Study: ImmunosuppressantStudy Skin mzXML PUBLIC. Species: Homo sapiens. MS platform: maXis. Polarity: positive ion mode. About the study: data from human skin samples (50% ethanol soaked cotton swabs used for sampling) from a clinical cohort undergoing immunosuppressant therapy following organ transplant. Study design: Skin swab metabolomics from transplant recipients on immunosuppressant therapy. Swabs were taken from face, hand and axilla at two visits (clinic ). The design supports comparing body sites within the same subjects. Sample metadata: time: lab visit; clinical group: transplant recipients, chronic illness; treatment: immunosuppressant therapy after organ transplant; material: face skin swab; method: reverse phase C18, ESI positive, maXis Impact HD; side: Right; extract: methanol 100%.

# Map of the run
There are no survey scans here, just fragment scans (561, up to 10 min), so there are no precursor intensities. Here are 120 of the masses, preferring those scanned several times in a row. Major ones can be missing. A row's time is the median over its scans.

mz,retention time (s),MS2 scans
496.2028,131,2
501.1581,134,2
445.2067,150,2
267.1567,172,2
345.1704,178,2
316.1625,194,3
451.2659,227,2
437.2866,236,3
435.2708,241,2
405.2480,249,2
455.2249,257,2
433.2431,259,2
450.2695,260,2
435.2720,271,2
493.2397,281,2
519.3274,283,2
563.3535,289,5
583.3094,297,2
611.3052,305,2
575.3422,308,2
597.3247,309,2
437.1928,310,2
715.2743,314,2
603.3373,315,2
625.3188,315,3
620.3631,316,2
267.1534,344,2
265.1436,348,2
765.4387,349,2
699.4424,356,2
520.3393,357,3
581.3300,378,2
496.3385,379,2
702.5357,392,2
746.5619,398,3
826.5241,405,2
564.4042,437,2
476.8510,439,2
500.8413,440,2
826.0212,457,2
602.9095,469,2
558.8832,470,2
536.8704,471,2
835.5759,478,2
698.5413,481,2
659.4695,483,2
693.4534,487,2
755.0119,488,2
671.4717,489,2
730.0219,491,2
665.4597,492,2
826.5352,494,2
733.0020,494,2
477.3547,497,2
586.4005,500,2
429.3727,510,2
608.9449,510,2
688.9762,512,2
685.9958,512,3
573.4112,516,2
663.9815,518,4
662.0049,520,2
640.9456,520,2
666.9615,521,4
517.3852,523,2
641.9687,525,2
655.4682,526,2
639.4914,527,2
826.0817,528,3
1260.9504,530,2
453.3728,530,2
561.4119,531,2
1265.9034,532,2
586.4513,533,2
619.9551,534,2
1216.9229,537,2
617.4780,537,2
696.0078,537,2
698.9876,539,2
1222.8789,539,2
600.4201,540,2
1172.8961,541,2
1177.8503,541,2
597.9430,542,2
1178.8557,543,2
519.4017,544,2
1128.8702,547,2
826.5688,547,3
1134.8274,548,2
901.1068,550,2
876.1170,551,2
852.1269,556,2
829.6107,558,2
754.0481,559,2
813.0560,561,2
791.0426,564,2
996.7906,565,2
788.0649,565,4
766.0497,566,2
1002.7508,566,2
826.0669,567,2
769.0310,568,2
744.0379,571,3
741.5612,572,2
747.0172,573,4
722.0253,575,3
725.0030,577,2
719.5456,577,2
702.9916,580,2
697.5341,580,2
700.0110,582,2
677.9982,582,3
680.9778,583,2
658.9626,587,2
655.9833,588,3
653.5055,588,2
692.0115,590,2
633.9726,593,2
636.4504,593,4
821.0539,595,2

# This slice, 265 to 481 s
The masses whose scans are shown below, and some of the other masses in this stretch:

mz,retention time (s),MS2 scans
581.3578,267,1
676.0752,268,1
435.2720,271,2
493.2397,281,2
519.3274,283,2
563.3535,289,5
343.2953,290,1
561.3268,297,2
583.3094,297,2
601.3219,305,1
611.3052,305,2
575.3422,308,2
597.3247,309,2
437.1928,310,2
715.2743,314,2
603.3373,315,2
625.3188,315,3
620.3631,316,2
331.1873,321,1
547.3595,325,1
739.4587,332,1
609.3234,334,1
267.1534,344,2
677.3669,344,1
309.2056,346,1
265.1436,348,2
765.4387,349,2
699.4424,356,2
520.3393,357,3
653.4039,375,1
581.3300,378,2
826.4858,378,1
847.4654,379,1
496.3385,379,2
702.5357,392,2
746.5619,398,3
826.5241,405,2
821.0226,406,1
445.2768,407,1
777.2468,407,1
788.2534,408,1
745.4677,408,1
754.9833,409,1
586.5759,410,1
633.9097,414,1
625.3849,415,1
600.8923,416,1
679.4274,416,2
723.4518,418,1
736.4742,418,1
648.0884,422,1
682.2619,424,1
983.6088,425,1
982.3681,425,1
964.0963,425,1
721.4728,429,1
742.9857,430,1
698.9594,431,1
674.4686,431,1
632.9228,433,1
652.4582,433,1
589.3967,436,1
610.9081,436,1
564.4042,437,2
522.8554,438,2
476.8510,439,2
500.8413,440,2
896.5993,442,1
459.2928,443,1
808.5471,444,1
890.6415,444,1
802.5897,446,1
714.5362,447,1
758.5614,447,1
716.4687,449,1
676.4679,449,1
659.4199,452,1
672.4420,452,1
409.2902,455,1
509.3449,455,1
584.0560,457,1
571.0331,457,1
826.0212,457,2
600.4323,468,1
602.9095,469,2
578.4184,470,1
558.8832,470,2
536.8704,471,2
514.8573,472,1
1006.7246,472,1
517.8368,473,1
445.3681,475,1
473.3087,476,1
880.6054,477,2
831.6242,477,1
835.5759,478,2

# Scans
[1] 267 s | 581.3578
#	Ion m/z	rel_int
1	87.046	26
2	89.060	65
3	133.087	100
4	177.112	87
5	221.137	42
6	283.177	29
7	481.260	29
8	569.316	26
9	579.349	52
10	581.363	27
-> Small ions: 89.060 C4H9O2+. Commonly read as 89.060 (polyethylene glycol unit), though other structures fit.

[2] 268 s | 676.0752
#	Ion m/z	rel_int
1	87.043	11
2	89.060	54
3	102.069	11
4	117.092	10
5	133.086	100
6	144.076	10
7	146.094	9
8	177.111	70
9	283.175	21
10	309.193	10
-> Small ions: 144.076 C5H10N3O2+, 89.060 C4H9O2+, 87.043 C4H7O2+. Commonly read as 89.060 (polyethylene glycol unit), though other structures fit.

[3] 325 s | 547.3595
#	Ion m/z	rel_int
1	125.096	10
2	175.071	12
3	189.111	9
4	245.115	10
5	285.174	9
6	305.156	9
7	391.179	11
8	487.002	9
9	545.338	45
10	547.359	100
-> Not annotated.

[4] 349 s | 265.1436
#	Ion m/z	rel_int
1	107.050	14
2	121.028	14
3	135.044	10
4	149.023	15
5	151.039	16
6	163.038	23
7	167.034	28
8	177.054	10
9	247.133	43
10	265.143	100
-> Assigned ions: 247.133 C15H19O3+, 167.034 C8H7O4+, 163.038 C9H7O3+, 151.039 C8H7O3+. The ion is C15H21O4+. Confidence 1.00.

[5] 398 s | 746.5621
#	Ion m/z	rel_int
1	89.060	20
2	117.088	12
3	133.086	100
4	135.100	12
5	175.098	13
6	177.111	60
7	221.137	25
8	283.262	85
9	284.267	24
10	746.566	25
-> Assigned ions: 221.137 C10H21O5+, 177.111 C8H17O4+, 89.060 C4H9O2+. Tentatively CCCCCCCCCCCCCOCCOCCOCCOCCOCCOCCOCCOCCOCCOCCOCCOCCO or a related isomer (C37H76O13, [M+NH4]+). Confidence 0.51.
Chance of each structure for C37H76O13 [M+NH4]+:
CCCCCCCCCCCCCOCCOCCOCCOCCOCCOCCOCCOCCOCCOCCOCCOCCO (0.36)
CC(C)CCCCCCCCCCOCCOCCOCCOCCOCCOCCOCCOCCOCCOCCOCCOCCO (0.07)
CCCCCCC(CCCCC)COCCOCCOCCOCCOCCOCCOCCOCCOCCOCCOCCOCCO (0.04)
other (0.53)

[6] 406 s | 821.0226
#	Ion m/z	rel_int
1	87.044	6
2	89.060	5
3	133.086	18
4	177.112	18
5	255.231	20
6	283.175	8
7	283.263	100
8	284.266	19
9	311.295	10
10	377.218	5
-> Small ions: 89.060 C4H9O2+, 87.044 C4H7O2+.

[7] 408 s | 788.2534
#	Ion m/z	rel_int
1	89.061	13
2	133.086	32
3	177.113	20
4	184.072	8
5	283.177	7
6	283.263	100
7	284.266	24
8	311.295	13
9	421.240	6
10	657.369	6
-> Small ions: 89.061 C4H9O2+.

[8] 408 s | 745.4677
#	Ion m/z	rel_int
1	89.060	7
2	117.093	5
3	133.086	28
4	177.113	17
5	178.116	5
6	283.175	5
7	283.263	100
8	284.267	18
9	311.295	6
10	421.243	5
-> Small ions: 89.060 C4H9O2+.

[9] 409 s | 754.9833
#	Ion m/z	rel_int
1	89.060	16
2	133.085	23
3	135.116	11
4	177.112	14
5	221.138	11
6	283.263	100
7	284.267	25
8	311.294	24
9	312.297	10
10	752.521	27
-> Small ions: 135.116 C10H15+, 89.060 C4H9O2+. Commonly read as 89.060 (polyethylene glycol unit), though other structures fit.

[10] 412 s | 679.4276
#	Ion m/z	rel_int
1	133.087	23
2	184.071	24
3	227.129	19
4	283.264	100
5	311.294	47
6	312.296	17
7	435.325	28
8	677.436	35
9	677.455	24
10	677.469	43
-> No confident match or formula.

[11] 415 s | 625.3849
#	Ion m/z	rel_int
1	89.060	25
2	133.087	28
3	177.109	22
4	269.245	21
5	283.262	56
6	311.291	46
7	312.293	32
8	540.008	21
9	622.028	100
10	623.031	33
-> Small ions: 89.060 C4H9O2+. Commonly read as 89.060 (polyethylene glycol unit), though other structures fit.

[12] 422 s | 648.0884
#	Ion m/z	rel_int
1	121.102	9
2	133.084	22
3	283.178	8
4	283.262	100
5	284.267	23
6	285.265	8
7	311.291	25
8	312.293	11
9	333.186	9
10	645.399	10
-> Small ions: 121.102 C9H13+.

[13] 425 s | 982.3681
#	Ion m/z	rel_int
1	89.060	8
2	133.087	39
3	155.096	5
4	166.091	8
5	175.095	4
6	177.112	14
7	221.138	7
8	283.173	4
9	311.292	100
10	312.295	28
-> Small ions: 89.060 C4H9O2+.

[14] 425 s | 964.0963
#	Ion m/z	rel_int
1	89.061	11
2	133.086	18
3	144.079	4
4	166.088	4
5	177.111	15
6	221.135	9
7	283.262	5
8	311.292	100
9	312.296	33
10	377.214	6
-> Small ions: 89.061 C4H9O2+.

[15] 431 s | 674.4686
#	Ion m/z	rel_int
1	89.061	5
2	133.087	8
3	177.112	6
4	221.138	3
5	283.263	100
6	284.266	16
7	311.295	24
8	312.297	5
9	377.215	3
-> Best ion formula, uncertain: C32H68NO13+. This spectrum alone may not be enough to confirm it. Confidence 0.68.
Chance of each structure for C32H64O13 [M+NH4]+:
CCCCCCCCCC(=O)OCCOCCOCCOCCOCCOCCOCCOCCOCCOCCOCCO (0.47)
other (0.53)

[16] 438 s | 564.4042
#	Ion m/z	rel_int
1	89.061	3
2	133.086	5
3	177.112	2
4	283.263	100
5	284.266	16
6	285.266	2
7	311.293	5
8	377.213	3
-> Formula candidates: C36H54NO4+ 0.30.

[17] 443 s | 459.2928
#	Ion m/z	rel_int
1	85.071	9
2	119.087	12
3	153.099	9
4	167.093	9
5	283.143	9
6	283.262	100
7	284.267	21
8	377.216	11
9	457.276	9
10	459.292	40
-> No annotation.

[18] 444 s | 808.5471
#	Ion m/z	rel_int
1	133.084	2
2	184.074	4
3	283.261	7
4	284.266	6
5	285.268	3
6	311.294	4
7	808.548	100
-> Best ion formula, uncertain: C45H79NO9P+. This scan alone may not settle the call.

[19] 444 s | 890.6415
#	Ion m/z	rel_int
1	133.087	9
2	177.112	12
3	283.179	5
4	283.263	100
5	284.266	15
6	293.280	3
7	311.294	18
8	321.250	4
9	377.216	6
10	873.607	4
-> Tentatively CCCCCCCCCCCCCCCC(=O)OCCOCCOCCOCCOCCOCCOCCOCCOCCOCCOCCOCCOCCOCCO or a related isomer (C44H88O16, [M+NH4]+). This scan alone may not settle the call. Confidence 0.69.

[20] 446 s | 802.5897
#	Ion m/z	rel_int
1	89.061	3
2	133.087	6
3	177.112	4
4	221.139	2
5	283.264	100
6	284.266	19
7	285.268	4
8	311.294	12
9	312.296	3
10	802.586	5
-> Tentatively CCCCCCCCCCCCCCCC(=O)OCCOCCOCCOCCOCCOCCOCCOCCOCCOCCOCCOCCO or a related isomer (C40H80O14, [M+NH4]+). Confidence 0.69. Likely class: Fatty Acyls.

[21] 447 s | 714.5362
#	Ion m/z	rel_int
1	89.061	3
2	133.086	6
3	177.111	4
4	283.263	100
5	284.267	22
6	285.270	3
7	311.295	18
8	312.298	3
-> Likely CCCCCCCCCCCCCCCC(=O)OCCOCCOCCOCCOCCOCCOCCOCCOCCOCCO or a close isomer (C36H72O12, [M+NH4]+). Confidence 0.73. Likely class: Fatty Acyls.

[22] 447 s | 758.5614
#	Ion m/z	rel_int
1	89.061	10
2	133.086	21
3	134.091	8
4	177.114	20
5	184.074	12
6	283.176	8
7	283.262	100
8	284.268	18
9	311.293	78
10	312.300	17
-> Best ion formula, uncertain: C38H80NO13+. Confidence 0.80.

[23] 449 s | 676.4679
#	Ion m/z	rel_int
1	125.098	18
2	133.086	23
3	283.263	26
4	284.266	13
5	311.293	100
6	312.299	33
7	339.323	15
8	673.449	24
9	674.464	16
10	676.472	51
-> Unknown.

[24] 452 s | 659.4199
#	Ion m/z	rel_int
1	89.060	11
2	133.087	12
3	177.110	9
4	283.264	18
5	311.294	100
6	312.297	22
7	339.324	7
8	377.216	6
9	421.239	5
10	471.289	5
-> Small ions: 89.060 C4H9O2+.

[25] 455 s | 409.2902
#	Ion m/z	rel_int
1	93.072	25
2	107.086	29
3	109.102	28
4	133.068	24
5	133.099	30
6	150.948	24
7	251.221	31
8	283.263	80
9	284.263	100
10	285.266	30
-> Small ions: 109.102 C8H13+, 107.086 C8H11+.

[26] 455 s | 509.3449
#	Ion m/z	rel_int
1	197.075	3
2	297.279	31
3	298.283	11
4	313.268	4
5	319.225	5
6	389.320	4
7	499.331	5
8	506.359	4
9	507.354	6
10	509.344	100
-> Best ion formula, uncertain: C29H49O7+. This scan alone may not settle the call. Confidence 0.72.

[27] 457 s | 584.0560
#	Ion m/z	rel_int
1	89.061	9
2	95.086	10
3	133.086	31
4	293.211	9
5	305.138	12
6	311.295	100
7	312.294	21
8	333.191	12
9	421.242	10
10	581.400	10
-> Small ions: 95.086 C7H11+, 89.061 C4H9O2+.

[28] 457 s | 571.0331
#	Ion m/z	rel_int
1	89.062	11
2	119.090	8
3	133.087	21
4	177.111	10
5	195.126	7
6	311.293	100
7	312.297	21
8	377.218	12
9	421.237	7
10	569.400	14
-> Not annotated.

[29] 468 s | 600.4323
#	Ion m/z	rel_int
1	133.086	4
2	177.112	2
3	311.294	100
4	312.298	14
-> Formula candidates: C29H62NO11+ 0.27.

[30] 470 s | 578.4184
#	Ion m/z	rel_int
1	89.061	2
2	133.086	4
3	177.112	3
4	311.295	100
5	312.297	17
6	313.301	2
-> Formula candidates: C37H56NO4+ 0.13.

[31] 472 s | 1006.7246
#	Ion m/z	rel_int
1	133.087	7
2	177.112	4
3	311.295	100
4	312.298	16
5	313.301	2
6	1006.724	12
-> C50H104NO18+; most likely C50H100O18 as [M+NH4]+. No structure assigned. Confidence 0.92.
Chance of each structure for C50H100O18 [M+NH4]+:
CCCCCCCCCCCCCCCCCC(=O)OCCOCCOCCOCCOCCOCCOCCOCCOCCOCCOCCOCCOCCOCCOCCOCCO (in silico) (0.21)
other (0.79)

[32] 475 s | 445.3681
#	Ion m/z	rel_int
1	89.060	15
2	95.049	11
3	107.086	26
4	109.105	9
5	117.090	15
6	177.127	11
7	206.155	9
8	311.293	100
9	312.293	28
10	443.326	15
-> Assigned ions: 117.090 C6H13O2+, 107.086 C8H11+. Best ion formula, uncertain: C29H49O3+. Confidence 0.79.

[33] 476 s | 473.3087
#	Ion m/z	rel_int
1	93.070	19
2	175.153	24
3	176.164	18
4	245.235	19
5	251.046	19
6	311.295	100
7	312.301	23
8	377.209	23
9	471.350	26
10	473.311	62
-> Small ions: 93.070 C7H9+.

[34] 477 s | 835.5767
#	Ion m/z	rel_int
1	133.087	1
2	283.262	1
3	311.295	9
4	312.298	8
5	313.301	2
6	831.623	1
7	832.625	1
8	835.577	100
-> The ion is C42H84NaO14+. This ion alone may not settle the call.

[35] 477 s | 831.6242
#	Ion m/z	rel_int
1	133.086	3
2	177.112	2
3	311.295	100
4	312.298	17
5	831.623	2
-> C42H88NO14+; most likely C42H84O14 as [M+NH4]+. No structure assigned. The selected precursor is its M+1 isotope peak. Confidence 0.78.

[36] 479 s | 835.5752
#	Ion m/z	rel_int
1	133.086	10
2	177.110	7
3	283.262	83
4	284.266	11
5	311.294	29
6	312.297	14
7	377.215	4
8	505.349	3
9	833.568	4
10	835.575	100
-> C42H84NaO14+; most likely C42H84O14 as [M+Na]+. No structure assigned. Confidence 0.88. Likely class: Fatty Acyls. This ion alone may not settle the call.

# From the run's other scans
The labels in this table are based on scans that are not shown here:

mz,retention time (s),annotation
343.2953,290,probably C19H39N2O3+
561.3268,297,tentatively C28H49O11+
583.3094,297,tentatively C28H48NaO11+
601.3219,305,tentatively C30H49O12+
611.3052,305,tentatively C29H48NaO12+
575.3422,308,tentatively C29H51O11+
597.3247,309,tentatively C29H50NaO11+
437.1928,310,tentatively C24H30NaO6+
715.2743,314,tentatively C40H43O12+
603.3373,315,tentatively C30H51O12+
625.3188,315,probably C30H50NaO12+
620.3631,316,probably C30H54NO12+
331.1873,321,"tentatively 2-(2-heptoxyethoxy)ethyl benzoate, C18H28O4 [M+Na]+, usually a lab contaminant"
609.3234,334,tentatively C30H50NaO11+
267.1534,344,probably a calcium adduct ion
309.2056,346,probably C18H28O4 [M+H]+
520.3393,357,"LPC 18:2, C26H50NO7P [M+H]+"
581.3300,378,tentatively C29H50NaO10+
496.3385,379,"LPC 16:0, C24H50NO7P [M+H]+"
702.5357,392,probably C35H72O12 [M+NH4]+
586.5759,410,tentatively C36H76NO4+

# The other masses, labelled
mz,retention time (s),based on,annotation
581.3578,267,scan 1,unknown
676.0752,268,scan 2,unknown
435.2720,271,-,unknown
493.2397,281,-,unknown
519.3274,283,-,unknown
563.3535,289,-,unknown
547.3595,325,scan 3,unknown
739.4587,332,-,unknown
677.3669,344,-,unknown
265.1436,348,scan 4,C15H21O4+
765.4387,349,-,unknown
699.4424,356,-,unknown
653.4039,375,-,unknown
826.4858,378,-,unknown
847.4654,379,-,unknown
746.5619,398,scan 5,"tentatively CCCCCCCCCCCCCOCCOCCOCCOCCOCCOCCOCCOCCOCCOCCOCCOCCO or an isomer, C37H76O13 [M+NH4]+, usually a lab contaminant"
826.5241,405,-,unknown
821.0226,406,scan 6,unknown
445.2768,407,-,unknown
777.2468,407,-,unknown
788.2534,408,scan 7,unknown
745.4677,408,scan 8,unknown
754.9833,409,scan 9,unknown
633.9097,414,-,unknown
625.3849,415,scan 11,unknown
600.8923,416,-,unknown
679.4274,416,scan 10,unknown
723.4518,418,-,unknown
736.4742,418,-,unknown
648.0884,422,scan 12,unknown
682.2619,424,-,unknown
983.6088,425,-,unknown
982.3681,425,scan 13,unknown
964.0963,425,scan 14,unknown
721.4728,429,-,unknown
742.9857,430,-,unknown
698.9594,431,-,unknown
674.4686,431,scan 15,tentatively C32H68NO13+
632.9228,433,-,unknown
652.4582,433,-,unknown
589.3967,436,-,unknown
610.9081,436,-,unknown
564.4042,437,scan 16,unknown
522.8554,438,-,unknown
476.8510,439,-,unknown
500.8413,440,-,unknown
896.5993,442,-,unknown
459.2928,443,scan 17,unknown
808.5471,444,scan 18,tentatively C45H79NO9P+
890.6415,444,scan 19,"tentatively CCCCCCCCCCCCCCCC(=O)OCCOCCOCCOCCOCCOCCOCCOCCOCCOCCOCCOCCOCCOCCO or an isomer, C44H88O16 [M+NH4]+, usually a lab contaminant"
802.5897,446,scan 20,"tentatively CCCCCCCCCCCCCCCC(=O)OCCOCCOCCOCCOCCOCCOCCOCCOCCOCCOCCOCCO or an isomer, C40H80O14 [M+NH4]+, usually a lab contaminant"
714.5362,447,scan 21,"likely CCCCCCCCCCCCCCCC(=O)OCCOCCOCCOCCOCCOCCOCCOCCOCCOCCO or an isomer, C36H72O12 [M+NH4]+, usually a lab contaminant"
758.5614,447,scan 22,tentatively C38H80NO13+
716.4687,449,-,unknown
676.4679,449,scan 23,unknown
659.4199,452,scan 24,unknown
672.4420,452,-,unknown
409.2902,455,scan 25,unknown
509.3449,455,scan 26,tentatively C29H49O7+
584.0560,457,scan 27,unknown
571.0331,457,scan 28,unknown
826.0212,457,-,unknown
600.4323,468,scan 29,unknown
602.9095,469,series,"likely an ethoxylated polymer, one of a series 44.026 Da apart in neutral mass"
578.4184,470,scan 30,unknown
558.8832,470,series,"likely an ethoxylated polymer, one of a series 44.026 Da apart in neutral mass"
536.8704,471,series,"likely an ethoxylated polymer, one of a series 44.026 Da apart in neutral mass"
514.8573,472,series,"likely an ethoxylated polymer, one of a series 44.026 Da apart in neutral mass"
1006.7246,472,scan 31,probably C50H100O18 [M+NH4]+
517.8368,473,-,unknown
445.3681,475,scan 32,tentatively C29H49O3+
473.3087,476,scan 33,unknown
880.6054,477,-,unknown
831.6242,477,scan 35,perhaps an isotope peak of C42H88NO14+
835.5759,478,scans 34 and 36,probably C42H84O14 [M+Na]+